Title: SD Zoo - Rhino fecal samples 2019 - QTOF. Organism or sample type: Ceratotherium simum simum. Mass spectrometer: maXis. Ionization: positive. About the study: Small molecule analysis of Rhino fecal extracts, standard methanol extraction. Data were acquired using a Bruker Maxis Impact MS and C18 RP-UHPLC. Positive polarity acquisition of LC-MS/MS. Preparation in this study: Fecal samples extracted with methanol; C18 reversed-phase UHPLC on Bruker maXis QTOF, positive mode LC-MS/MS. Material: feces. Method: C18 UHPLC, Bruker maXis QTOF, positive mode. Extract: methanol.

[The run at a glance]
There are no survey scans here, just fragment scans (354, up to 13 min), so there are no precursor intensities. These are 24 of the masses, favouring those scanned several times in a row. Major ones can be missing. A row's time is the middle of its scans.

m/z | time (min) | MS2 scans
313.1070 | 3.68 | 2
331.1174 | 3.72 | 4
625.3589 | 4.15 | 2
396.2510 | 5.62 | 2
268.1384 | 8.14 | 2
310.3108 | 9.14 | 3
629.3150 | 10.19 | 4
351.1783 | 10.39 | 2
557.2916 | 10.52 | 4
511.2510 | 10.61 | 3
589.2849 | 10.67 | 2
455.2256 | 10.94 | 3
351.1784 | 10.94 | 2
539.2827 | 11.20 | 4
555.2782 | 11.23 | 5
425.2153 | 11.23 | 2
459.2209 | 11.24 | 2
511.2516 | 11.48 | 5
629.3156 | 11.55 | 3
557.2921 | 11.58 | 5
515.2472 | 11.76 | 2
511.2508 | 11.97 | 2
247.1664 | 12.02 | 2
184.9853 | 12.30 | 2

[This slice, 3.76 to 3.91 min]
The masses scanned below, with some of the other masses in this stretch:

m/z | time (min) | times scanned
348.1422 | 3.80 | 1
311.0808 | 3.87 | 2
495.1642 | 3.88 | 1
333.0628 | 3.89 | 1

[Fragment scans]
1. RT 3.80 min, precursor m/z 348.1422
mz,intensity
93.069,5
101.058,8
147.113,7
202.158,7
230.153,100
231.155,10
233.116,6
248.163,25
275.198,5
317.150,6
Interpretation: Best ion formula, uncertain: C18H22NO6+. This scan alone may not settle the call.
Peak assignments: 248.163 C15H22NO2+ loss of C3O4; 233.116 C14H17O3+ loss of C4H5NO3; 230.153 C15H20NO+ loss of C3H2O5; 202.158 C14H20N+ loss of C4H2O6; 93.069 C7H9+

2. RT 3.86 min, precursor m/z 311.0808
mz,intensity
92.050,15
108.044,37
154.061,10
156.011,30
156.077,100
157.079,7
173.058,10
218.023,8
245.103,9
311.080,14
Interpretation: [M+H]+ of C12H14N4O4S, probably Sulfadimethoxine, COc1cc(NS(=O)(=O)c2ccc(N)cc2)nc(OC)n1. Class: Benzene and substituted derivatives.
Peak assignments: 311.080 C12H15N4O4S+ (precursor); 245.103 C12H13N4O2+ loss of H2O2S; 218.023 C6H8N3O4S+ (*S(=O)(=O)Nc1cc(OC)nc(OC)n1); 156.077 C6H10N3O2+ (*Nc1cc(OC)nc(OC)n1); 156.011 C6H6NO2S+ (*S(=O)(=O)c1ccc(N)cc1); 154.061 C6H8N3O2+ (*Nc1cc(OC)nc(OC)n1); 108.044 C6H6NO+; 92.050 C6H6N+ (*c1ccc(N)cc1)
Possible structures for C12H14N4O4S [M+H]+ (probability): 0.79 Sulfadimethoxine, COc1cc(NS(=O)(=O)c2ccc(N)cc2)nc(OC)n1; 0.09 sulphamoprine, COc1cc(OC)nc(NS(=O)(=O)c2ccc(N)cc2)n1; 0.05 Sulfadoxine, COc1ncnc(NS(=O)(=O)c2ccc(N)cc2)c1OC; 0.07 not listed

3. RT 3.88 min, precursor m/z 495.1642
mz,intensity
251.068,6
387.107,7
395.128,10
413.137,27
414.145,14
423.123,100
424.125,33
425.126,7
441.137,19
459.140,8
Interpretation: Best ion formula, uncertain: C27H27O9+.
Peak assignments: 441.137 C27H21O6+ loss of 3 H2O; 423.123 C27H19O5+; 413.137 C26H21O5+; 395.128 C26H19O4+; 387.107 C20H19O8+ loss of C7H8O

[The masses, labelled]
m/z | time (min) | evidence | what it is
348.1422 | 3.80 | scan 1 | tentatively C18H22NO6+
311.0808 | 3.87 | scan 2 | likely Sulfadimethoxine, C12H14N4O4S [M+H]+, often an added standard
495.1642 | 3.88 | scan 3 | tentatively C27H27O9+
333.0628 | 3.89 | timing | probably [M+Na]+ of the molecule that gives 311.0808 (likely Sulfadimethoxine), often an added standard

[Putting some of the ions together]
- At 3.87 min, 2 masses probably come from one molecule, likely Sulfadimethoxine (C12H14N4O4S), often an added standard: 311.0808 [M+H]+ and 333.0628 [M+Na]+.